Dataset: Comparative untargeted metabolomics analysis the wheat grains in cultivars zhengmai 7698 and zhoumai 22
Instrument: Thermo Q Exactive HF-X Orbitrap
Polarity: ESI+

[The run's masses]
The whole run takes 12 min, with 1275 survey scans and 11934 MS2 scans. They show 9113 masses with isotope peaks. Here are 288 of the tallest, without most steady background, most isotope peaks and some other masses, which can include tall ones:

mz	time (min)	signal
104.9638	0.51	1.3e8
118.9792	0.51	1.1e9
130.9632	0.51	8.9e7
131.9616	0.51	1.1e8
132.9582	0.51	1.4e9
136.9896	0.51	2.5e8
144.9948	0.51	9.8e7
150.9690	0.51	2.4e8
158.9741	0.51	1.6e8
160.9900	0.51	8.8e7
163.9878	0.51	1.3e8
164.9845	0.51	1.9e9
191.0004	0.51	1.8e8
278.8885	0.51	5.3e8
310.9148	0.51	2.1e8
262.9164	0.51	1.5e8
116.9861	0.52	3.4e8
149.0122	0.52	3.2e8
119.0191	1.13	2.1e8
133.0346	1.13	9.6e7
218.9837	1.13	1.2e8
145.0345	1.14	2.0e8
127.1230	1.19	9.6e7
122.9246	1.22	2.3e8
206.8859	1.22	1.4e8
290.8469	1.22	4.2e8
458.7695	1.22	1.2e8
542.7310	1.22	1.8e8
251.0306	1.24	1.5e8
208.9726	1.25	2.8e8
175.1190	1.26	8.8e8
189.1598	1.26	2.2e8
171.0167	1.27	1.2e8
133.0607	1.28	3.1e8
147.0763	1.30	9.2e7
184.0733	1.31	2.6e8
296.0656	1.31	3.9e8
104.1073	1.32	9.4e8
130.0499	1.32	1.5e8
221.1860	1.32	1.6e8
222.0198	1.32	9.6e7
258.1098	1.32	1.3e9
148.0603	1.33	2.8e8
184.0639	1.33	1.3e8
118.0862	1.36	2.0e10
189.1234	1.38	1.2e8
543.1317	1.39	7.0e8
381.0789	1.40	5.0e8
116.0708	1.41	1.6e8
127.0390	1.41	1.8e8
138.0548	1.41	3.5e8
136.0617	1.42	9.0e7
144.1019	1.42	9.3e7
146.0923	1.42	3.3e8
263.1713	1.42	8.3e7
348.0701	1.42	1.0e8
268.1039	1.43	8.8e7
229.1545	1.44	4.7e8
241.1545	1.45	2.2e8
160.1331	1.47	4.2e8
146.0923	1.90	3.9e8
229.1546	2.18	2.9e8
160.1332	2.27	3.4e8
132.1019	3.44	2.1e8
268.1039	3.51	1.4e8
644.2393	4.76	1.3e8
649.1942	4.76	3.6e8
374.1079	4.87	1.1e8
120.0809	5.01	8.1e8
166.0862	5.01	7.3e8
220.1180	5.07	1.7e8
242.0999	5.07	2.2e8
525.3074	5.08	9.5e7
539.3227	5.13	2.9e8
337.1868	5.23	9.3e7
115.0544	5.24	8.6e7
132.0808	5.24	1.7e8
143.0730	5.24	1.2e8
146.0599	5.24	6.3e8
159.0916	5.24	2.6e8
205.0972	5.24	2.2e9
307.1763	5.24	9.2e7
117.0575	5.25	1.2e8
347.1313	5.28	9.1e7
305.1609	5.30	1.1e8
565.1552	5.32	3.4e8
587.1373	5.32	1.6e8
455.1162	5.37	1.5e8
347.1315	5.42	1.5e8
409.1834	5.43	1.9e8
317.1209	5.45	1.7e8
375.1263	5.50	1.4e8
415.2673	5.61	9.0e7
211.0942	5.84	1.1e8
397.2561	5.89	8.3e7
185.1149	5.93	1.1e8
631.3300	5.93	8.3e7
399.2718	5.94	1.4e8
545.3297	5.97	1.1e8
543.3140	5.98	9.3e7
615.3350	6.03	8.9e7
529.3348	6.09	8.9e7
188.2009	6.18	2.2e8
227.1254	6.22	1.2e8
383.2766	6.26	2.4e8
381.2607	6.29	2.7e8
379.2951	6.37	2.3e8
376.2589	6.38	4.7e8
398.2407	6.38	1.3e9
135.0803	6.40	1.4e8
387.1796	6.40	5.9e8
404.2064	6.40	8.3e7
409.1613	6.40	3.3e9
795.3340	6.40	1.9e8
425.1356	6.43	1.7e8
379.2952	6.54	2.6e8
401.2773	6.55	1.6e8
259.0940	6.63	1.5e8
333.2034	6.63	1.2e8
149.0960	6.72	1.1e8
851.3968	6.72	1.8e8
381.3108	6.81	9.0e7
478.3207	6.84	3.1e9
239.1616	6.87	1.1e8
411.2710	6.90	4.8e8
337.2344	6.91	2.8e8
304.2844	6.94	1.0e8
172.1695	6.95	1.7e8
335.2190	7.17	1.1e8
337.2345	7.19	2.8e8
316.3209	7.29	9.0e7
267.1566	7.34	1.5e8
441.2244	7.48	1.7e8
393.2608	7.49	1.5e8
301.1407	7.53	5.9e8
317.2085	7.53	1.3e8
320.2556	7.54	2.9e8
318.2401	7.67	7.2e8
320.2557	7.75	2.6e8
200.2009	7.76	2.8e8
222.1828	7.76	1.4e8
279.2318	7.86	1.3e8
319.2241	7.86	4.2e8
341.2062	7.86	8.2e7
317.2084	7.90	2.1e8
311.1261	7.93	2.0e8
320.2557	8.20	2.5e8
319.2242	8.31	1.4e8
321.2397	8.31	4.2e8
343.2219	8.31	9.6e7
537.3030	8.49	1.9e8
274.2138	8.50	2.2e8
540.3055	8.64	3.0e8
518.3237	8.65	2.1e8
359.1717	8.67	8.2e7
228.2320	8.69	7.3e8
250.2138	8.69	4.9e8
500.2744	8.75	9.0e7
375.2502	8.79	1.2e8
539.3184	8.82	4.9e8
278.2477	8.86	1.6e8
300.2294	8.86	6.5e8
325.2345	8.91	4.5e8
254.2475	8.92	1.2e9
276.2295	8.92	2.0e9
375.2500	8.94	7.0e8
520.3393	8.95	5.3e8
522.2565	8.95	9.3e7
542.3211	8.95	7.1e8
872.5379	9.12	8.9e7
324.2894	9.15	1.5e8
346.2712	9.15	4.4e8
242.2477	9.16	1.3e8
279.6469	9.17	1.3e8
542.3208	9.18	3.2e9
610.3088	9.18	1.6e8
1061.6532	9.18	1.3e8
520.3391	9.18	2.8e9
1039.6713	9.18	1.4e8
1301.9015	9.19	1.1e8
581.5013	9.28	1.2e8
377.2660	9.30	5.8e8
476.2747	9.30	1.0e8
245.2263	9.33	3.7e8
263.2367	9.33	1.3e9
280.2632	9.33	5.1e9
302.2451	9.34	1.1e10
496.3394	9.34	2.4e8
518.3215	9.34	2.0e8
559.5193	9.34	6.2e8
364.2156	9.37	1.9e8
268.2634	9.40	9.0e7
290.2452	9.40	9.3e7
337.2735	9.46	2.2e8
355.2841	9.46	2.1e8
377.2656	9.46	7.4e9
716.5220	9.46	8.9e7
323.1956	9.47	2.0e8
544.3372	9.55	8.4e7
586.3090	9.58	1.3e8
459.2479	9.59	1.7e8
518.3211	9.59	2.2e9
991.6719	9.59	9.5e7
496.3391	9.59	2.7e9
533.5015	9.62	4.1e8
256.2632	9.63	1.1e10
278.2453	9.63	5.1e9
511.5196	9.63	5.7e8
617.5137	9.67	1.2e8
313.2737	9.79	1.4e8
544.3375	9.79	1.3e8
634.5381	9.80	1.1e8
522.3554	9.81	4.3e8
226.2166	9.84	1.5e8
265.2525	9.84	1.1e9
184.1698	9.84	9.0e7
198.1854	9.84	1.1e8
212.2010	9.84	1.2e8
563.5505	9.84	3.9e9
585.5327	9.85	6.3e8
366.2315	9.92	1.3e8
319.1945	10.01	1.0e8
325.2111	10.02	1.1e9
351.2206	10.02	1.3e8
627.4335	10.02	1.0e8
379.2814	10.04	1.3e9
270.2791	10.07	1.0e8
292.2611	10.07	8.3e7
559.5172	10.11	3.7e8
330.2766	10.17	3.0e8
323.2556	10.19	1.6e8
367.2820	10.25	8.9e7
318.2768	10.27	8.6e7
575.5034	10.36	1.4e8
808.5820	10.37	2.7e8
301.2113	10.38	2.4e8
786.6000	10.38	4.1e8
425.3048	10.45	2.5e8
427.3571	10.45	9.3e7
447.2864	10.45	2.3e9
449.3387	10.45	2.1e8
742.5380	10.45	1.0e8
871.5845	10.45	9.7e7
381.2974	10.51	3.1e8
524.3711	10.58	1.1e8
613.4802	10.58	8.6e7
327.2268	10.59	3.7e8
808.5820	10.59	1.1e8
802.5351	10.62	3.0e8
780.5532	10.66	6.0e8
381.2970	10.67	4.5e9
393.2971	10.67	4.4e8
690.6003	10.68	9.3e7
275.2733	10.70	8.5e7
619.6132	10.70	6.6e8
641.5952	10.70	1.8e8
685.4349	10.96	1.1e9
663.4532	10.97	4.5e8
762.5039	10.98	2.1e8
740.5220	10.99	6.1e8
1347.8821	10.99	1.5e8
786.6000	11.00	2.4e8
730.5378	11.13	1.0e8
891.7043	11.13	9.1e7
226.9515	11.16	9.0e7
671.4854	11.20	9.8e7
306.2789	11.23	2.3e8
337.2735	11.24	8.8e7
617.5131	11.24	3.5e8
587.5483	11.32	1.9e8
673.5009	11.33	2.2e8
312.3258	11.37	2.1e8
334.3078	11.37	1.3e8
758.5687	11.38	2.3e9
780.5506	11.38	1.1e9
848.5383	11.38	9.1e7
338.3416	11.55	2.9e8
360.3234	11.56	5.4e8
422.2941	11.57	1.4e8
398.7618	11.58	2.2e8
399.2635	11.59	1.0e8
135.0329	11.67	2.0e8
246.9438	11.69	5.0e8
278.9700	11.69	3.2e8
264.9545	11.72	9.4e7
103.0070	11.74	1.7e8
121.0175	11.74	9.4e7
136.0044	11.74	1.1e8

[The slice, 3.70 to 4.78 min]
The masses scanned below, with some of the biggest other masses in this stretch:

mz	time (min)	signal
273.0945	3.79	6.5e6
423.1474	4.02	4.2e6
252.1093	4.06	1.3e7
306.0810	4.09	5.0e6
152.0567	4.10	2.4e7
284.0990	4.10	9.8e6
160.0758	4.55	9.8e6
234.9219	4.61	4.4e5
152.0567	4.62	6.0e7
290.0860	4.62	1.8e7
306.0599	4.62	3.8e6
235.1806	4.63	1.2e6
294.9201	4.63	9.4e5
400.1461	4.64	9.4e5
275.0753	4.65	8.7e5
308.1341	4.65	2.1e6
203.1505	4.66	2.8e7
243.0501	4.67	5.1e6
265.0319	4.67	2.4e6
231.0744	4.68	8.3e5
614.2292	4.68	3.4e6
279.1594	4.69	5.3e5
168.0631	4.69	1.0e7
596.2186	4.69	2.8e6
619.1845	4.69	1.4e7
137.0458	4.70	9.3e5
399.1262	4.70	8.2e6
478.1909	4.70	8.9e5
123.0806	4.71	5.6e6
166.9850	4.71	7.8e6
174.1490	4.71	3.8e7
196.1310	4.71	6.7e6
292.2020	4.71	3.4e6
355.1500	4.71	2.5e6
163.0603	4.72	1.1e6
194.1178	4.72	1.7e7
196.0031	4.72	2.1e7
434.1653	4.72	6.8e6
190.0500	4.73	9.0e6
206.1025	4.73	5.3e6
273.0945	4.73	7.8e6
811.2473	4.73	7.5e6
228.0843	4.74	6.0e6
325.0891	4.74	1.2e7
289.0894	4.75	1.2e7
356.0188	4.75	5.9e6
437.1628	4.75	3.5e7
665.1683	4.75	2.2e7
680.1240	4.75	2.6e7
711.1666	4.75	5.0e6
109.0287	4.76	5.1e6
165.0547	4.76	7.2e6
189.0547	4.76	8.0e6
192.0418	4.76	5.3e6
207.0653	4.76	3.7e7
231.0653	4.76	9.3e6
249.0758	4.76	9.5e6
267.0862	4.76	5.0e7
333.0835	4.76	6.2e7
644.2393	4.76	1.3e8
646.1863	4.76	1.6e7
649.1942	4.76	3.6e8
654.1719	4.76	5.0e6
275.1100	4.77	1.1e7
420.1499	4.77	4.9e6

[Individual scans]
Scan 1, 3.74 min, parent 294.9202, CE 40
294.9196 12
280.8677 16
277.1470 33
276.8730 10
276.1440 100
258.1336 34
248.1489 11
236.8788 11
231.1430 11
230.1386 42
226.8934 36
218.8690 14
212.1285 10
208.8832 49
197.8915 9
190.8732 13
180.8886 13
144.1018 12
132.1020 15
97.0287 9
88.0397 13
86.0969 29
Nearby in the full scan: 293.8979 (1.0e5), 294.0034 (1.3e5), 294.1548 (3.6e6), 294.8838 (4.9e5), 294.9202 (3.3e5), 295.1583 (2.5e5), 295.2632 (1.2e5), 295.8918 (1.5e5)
Reads as inorganic or metal-containing ion. This scan alone may not settle the call. The spectrum may be mixed.

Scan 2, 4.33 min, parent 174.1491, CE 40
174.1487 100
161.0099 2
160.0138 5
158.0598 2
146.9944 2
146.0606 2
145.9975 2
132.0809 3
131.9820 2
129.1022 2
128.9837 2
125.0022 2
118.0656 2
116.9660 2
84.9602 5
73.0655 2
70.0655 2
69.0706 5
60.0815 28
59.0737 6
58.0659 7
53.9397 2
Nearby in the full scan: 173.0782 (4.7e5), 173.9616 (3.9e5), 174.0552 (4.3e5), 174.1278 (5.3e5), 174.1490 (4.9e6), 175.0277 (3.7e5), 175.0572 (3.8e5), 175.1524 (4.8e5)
Ion C9H20NO2+, likely [M+H]+ of C9H19NO2; structure open.
Annotated peaks: 58.0659 = C3H8N+ (C6H12O2 lost); 60.0815 = C3H10N+ (C6H10O2 lost); 69.0706 = C5H9+ (C4H11NO2 lost); 70.0655 = C4H8N+ (C5H12O2 lost); 73.0655 = C4H9O+ (C5H11NO lost); 174.1487 = C9H20NO2+ precursor

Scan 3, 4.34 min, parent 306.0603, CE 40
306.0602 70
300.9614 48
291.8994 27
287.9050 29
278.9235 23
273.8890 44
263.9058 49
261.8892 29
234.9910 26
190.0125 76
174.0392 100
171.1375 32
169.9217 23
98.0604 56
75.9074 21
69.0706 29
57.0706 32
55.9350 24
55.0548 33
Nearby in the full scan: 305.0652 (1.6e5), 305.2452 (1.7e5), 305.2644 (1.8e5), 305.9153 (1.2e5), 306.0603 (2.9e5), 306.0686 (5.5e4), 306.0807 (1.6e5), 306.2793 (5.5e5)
Ion formula probably C10H13KN5O4+. Another ion of the same compound would help confirm this. The spectrum may be mixed.

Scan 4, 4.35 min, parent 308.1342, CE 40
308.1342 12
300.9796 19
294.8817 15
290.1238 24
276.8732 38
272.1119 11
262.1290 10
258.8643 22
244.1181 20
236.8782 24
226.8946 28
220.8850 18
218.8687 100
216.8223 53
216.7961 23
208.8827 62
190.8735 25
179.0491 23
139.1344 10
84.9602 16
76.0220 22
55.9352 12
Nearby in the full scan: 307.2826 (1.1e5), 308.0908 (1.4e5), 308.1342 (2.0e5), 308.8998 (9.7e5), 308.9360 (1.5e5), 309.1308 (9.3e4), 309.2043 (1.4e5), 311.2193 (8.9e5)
Ion formula C12H22NO8+; adduct and structure open. This scan alone may not settle the call. Much of the strong signal is not assigned to this ion.

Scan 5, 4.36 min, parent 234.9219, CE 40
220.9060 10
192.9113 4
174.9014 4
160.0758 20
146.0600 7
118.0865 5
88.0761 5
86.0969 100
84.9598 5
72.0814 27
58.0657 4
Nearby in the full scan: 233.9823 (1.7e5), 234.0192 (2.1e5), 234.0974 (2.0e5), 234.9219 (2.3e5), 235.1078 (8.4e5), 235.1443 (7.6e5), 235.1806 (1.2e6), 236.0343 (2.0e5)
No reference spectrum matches. No formula scored well. The spectrum may be mixed.

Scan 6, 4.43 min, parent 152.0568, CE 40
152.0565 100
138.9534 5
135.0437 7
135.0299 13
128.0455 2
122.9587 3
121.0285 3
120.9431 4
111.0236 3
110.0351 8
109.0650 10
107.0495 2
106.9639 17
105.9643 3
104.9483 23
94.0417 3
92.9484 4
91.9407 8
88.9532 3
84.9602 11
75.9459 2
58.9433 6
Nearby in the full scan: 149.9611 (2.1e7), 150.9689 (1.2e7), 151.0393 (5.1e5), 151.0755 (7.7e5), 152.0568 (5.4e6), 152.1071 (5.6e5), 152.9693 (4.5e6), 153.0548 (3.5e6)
Ion formula C5H6N5O+; adduct and structure open.

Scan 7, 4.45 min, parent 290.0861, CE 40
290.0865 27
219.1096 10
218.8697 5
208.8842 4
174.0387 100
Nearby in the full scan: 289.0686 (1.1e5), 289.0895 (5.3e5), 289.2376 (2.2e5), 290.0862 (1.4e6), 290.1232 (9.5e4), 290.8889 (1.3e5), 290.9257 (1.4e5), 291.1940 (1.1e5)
[M+Na]+ of C10H13N5O4; a weak lead is Adenosine, Nc1ncnc2c1ncn2C1OC(CO)C(O)C1O or something close to it. Another ion of the same compound would help confirm this.
Annotated peaks: 174.0387 = C5H5N5NaO+ (C5H8O3 lost); 290.0865 = C10H13N5NaO4+ precursor

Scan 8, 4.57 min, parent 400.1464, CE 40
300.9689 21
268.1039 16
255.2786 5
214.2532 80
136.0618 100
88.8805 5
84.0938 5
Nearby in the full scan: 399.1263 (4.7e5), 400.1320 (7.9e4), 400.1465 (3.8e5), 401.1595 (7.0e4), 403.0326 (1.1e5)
Ion C15H22N5O8+, likely [M+H]+ of C15H21N5O8; structure open. Class: Purine nucleosides.
Candidates for C15H21N5O8 [M+H]+, with the chance of each: 21% Nc1ncnc2c1ncn2C1OC(COC2OC(CO)C(O)C2O)C(O)C1O; 10% Nc1ncnc2c1ncn2C1OC(COC2OCC(O)C(O)C2O)C(O)C1O; 9% Nc1ncnc2c1ncn2C1OC(CO)C(OC2OC(CO)C(O)C2O)C1O; 3% Nc1ncnc2c1ncn2C1OC(CO)C(O)C1OC1OC(CO)C(O)C1O; 57% none of these

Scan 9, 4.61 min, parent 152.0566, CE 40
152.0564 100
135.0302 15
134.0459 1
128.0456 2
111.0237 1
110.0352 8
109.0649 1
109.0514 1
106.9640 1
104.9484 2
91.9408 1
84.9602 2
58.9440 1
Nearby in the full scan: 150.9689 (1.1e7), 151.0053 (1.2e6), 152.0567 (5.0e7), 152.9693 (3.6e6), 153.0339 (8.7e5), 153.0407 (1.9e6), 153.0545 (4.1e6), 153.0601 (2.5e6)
[M+H]+, C5H5N5O, Nc1nc(O)c2[nH]cnc2n1, guanine [level 2].
Annotated peaks: 109.0514 = C4H5N4+ (HNCO lost); 110.0352 = C4H4N3O+ (CH2N2 lost); 134.0459 = C5H4N5+ (H2O lost); 135.0302 = C5H3N4O+ (NH3 lost); 152.0564 = C5H6N5O+ precursor

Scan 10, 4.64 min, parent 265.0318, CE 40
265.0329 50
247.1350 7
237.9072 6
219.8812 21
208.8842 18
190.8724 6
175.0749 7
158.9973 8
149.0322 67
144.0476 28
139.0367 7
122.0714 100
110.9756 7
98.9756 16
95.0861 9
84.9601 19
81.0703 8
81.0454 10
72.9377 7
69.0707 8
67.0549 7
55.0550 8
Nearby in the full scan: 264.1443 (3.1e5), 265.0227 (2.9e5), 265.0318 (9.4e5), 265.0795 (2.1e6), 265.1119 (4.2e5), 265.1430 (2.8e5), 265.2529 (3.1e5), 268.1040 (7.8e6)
Ion formula C10H10NaO7+; adduct and structure open. Another ion of the same compound would help confirm this. The spectrum may be mixed.

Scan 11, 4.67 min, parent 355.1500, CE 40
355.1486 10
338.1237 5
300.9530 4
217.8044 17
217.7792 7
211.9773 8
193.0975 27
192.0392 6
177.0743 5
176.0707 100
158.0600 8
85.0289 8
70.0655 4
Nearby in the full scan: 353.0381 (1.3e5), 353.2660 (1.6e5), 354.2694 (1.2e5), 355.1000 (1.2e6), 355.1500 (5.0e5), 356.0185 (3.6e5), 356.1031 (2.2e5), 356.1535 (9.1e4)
Ion C16H23N2O7+, likely [M+H]+ of C16H22N2O7; structure open.
Annotated peaks: 70.0655 = C4H8N+; 85.0289 = C4H5O2+; 158.0600 = C10H8NO+ (C6H15NO6 lost); 176.0707 = C10H10NO2+ (C6H13NO5 lost); 193.0975 = C10H13N2O2+ (C6H10O5 lost); 338.1237 = C16H20NO7+ (NH3 lost); 355.1486 = C16H23N2O7+ precursor

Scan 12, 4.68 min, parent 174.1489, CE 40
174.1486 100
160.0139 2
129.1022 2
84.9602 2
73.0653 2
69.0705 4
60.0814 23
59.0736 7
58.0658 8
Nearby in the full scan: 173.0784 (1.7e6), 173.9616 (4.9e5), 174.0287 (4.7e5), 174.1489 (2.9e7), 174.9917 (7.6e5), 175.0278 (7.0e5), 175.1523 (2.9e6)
Ion formula C9H20NO2+; adduct and structure open. Class: Carboxylic acids and derivatives.
Annotated peaks: 58.0658 = C3H8N+ (C6H12O2 lost); 60.0814 = C3H10N+ (C6H10O2 lost); 69.0705 = C5H9+ (C4H11NO2 lost); 73.0653 = C4H9O+ (C5H11NO lost); 174.1486 = C9H20NO2+ precursor

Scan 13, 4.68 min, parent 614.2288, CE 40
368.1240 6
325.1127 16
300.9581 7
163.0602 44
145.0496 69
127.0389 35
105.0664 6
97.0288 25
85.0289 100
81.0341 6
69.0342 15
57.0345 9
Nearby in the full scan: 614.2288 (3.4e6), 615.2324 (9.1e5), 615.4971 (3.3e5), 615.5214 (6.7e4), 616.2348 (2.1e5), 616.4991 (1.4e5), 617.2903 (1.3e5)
[M+NH4]+ of C24H36O17; a weak lead is OCC1OC(OC2C(CO)OC(OC3C(CO)OC(Oc4ccc(O)cc4)C(O)C3O)C(O)C2O)C(O)C(O)C1O or something close to it.
Annotated peaks: 57.0345 = C3H5O+; 69.0342 = C4H5O+; 81.0341 = C5H5O+; 85.0289 = C4H5O2+; 97.0288 = C5H5O2+; 127.0389 = C6H7O3+; 145.0496 = C6H9O4+; 163.0602 = C6H11O5+; 325.1127 = C12H21O10+
Candidates for C24H36O17 [M+NH4]+, with the chance of each: 10% OCC1OC(OC2C(CO)OC(OC3C(CO)OC(Oc4ccc(O)cc4)C(O)C3O)C(O)C2O)C(O)C(O)C1O; 3% OCC1OC(OCC2OC(OCC3OC(Oc4ccc(O)cc4)C(O)C(O)C3O)C(O)C(O)C2O)C(O)C(O)C1O; 87% none of these

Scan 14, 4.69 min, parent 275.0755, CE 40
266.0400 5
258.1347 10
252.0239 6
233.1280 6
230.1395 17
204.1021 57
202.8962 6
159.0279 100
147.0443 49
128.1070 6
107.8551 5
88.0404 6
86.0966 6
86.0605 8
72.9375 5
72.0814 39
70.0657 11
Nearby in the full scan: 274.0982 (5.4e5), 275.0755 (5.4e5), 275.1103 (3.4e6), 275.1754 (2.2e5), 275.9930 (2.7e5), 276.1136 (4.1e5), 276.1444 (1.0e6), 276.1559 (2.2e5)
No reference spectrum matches. No formula scored well. By mass alone: 86.0605 C4H8NO+, 72.0814 C4H10N+, 70.0657 C4H8N+. The spectrum may be mixed.

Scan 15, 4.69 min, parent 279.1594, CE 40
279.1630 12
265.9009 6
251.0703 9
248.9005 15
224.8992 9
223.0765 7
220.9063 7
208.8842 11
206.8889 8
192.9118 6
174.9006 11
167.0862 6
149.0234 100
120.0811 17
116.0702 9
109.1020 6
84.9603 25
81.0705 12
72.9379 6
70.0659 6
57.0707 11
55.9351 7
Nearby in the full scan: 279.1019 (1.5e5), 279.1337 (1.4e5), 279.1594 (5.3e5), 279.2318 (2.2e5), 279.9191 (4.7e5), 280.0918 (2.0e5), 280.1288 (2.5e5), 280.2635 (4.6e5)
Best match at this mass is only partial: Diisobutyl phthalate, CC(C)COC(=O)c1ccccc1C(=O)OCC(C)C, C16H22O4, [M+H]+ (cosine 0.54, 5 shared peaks). Ranked ion formulas (unconfirmed): C16H23O4+, score 0.11. By mass alone: 120.0811 C8H10N+, 109.1020 C8H13+, 81.0705 C6H9+, 70.0659 C4H8N+. The spectrum may be mixed.

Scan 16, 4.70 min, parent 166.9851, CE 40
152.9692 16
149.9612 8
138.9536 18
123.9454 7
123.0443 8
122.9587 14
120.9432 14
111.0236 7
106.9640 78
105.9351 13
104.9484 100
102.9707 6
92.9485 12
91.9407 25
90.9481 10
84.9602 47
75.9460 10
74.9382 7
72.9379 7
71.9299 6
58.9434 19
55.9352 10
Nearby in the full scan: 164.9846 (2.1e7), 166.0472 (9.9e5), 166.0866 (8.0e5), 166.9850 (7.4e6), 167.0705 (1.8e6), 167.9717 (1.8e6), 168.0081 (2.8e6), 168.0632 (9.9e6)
Reads as inorganic or metal-containing ion.

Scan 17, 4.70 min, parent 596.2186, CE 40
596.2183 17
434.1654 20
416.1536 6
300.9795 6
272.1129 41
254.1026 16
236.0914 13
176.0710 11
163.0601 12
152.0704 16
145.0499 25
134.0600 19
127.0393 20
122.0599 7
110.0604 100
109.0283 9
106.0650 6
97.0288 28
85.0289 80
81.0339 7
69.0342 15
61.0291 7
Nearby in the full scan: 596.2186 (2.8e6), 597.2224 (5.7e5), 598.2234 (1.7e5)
Ion C24H38NO16+, likely [M+H]+ of C24H37NO16; structure open.
Annotated peaks: 61.0291 = C2H5O2+; 69.0342 = C4H5O+; 81.0339 = C5H5O+; 85.0289 = C4H5O2+; 97.0288 = C5H5O2+; 106.0650 = C7H8N+; 109.0283 = C6H5O2+; 110.0604 = C6H8NO+; 122.0599 = C7H8NO+; 127.0393 = C6H7O3+; 134.0600 = C8H8NO+; 145.0499 = C6H9O4+; 152.0704 = C8H10NO2+; 163.0601 = C6H11O5+; 176.0710 = C10H10NO2+; 254.1026 = C12H16NO5+; 272.1129 = C12H18NO6+; 434.1654 = C18H28NO11+ (C6H10O5 lost); 596.2183 = C24H38NO16+ precursor

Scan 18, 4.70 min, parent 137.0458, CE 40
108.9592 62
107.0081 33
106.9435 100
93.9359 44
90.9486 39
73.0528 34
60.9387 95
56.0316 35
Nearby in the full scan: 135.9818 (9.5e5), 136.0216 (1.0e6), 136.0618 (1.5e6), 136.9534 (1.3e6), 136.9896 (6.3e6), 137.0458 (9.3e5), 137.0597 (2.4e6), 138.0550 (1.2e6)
Ion formula probably C5H5N4O+. Much of the strong signal is not assigned to this ion. The spectrum may be mixed.

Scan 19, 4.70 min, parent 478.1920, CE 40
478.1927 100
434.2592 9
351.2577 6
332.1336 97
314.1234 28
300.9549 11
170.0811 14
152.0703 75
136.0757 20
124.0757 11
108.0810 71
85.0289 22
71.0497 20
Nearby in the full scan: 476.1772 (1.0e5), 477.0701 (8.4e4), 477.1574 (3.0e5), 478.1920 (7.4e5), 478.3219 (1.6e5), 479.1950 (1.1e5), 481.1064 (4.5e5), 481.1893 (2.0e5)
Ion C20H32NO12+, likely [M+H]+ of C20H31NO12; structure open.
Annotated peaks: 71.0497 = C4H7O+; 85.0289 = C4H5O2+; 108.0810 = C7H10N+; 124.0757 = C7H10NO+; 136.0757 = C8H10NO+; 152.0703 = C8H10NO2+; 170.0811 = C8H12NO3+; 314.1234 = C14H20NO7+ (C6H12O5 lost); 332.1336 = C14H22NO8+ (C6H10O4 lost); 478.1927 = C20H32NO12+ precursor

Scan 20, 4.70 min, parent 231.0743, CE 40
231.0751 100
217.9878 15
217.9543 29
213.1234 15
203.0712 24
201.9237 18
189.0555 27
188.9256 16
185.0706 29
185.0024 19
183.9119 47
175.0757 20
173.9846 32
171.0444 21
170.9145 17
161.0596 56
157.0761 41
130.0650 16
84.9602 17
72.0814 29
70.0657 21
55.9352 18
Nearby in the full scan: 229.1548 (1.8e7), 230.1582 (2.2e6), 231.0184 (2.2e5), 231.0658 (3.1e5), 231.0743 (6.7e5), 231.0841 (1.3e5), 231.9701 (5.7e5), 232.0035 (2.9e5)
Ion formula probably C10H12N2NaO3+. Another ion of the same compound would help confirm this. The spectrum may be mixed.

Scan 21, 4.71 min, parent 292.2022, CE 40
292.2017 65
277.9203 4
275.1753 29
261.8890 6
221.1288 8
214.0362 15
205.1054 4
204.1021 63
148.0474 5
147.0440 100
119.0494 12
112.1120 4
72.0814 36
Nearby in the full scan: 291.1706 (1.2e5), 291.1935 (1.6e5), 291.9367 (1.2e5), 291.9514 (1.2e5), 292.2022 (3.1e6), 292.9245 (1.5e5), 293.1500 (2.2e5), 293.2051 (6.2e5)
Level 3: related to the [M+H]+ ion of a known compound, NCCCCNCCCNC(=O)C=Cc1ccccc1, with +O (+15.9949 Da). 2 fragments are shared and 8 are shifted. Ion C16H26N3O2+, neutral C16H25N3O2. Suggests an extra oxygen (hydroxylated or oxidized form). The link is tentative.
Annotated peaks: 72.0814 = C4H10N+; 112.1120 = C7H14N+ (C9H12N2O2 lost); 119.0494 = C8H7O+ (C8H19N3O lost); 147.0440 = C9H7O2+ (C7H19N3 lost); 204.1021 = C12H14NO2+ (C4H12N2 lost); 221.1288 = C12H17N2O2+ (C4H9N lost); 275.1753 = C16H23N2O2+ (NH3 lost); 292.2017 = C16H26N3O2+ precursor

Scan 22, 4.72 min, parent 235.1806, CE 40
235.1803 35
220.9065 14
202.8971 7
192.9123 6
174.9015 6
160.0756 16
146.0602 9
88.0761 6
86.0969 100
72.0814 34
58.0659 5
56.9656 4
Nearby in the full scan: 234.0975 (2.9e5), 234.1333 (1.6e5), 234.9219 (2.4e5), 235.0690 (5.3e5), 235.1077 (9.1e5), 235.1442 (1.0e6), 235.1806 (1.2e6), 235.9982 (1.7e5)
Ion C14H23N2O+, likely [M+H]+ of C14H22N2O; structure open. Class: Carboxylic acids and derivatives. The spectrum may be mixed.
Annotated peaks: 58.0659 = C3H8N+ (C11H15NO lost); 72.0814 = C4H10N+ (C10H13NO lost); 86.0969 = C5H12N+ (C9H11NO lost); 88.0761 = C4H10NO+ (C10H13N lost); 235.1803 = C14H23N2O+ precursor

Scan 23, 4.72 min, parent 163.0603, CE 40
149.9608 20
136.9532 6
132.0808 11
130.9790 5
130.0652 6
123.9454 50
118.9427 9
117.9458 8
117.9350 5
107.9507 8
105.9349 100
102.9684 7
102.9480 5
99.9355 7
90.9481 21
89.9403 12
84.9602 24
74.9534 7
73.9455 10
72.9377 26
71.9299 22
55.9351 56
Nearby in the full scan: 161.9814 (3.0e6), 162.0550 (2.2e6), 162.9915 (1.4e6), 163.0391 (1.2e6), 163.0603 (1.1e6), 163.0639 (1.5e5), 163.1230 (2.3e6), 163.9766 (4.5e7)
Ion formula probably C6H11O5+. May be an in-source fragment. Much of the strong signal is not assigned to this ion. The spectrum may be mixed.

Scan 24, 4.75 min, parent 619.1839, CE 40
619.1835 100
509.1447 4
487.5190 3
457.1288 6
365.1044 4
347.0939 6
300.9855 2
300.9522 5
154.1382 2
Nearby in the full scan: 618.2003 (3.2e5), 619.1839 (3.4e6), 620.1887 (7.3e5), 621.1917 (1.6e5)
Comes out with scan 13, and together they fit one molecule, C24H36O17, as [M+NH4]+ there and [M+Na]+ here. The ion is then C24H36NaO17+.

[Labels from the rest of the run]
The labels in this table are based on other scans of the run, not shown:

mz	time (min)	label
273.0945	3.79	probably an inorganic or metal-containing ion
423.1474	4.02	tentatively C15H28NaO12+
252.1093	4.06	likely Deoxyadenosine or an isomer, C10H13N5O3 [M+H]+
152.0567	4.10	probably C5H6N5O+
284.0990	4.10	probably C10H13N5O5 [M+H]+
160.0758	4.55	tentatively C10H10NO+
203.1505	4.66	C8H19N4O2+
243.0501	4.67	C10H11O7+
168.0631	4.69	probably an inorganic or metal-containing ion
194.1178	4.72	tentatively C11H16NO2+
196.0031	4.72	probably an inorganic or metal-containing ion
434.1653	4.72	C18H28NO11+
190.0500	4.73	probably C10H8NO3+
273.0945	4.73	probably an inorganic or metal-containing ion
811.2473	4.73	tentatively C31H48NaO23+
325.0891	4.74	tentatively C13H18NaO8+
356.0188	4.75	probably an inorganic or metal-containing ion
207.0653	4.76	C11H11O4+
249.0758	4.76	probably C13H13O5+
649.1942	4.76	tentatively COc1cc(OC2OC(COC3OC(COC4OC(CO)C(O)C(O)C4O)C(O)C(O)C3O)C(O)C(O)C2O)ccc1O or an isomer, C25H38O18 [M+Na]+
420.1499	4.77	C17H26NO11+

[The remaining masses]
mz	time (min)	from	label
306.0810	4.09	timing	probably [M+Na]+ of the molecule that gives 284.0990 (C10H13N5O5)
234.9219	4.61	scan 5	not assigned
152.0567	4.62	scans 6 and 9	putatively guanine, C5H5N5O [M+H]+
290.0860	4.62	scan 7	tentatively Adenosine or an isomer, C10H13N5O4 [M+Na]+
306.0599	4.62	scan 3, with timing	probably [M+K]+ of the molecule that gives 290.0860 (tentatively Adenosine or an isomer)
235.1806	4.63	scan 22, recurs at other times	probably C14H22N2O [M+H]+ (the spectrum may be mixed) (perhaps background, or a peak's tail)
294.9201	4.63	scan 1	probably an inorganic or metal-containing ion
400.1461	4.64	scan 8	probably C15H21N5O8 [M+H]+
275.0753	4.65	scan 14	not assigned
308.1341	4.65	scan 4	probably C12H22NO8+ (the spectrum may be mixed)
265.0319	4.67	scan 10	probably C10H10NaO7+ (the spectrum may be mixed)
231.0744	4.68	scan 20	tentatively C10H12N2NaO3+ (the spectrum may be mixed)
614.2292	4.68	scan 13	tentatively OCC1OC(OC2C(CO)OC(OC3C(CO)OC(Oc4ccc(O)cc4)C(O)C3O)C(O)C2O)C(O)C(O)C1O or an isomer, C24H36O17 [M+NH4]+
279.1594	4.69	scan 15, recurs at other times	not assigned (perhaps background, or a peak's tail)
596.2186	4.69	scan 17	probably C24H37NO16 [M+H]+
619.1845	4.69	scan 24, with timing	probably [M+Na]+ of the molecule that gives 614.2292 (C24H36O17)
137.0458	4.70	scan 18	tentatively C5H5N4O+ (the spectrum may be mixed)
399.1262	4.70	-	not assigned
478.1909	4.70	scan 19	probably C20H31NO12 [M+H]+
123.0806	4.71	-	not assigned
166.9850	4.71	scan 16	probably an inorganic or metal-containing ion
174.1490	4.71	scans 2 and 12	probably C9H19NO2 [M+H]+
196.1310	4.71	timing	probably [M+Na]+ of the molecule that gives 174.1490 (C9H19NO2)
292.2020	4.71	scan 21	probably C16H25N3O2 [M+H]+
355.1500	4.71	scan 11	probably C16H22N2O7 [M+H]+
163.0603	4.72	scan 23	tentatively C6H11O5+ (the spectrum may be mixed)
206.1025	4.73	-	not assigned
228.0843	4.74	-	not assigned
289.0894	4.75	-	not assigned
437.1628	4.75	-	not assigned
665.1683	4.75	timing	probably [M+K]+ of the molecule that gives 649.1942 (C25H38O18)
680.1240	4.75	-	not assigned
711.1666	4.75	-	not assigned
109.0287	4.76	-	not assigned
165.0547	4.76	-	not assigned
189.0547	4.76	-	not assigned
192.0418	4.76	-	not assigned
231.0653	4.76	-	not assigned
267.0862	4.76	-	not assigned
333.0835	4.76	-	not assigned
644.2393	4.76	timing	probably [M+NH4]+ of the molecule that gives 649.1942 (C25H38O18)
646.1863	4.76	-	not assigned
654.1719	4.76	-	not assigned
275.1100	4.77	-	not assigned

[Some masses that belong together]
- At 4.10 min, 2 masses probably come from one molecule, C10H13N5O5: 284.0990 [M+H]+ and 306.0810 [M+Na]+.
- At 4.62 min, 2 masses probably come from one molecule, tentatively Adenosine or an isomer (C10H13N5O4): 290.0860 [M+Na]+ and 306.0599 [M+K]+.
- At 4.68 min, 2 masses probably come from one molecule, tentatively OCC1OC(OC2C(CO)OC(OC3C(CO)OC(Oc4ccc(O)cc4)C(O)C3O)C(O)C2O)C(O)C(O)C1O or an isomer (C24H36O17): 614.2292 [M+NH4]+ and 619.1845 [M+Na]+.
- At 4.71 min, 2 masses probably come from one molecule, C9H19NO2: 174.1490 [M+H]+ and 196.1310 [M+Na]+.
- At 4.76 min, 3 masses probably come from one molecule, tentatively COc1cc(OC2OC(COC3OC(COC4OC(CO)C(O)C(O)C4O)C(O)C(O)C3O)C(O)C(O)C2O)ccc1O or an isomer (C25H38O18): 649.1942 [M+Na]+, 644.2393 [M+NH4]+ and 665.1683 [M+K]+.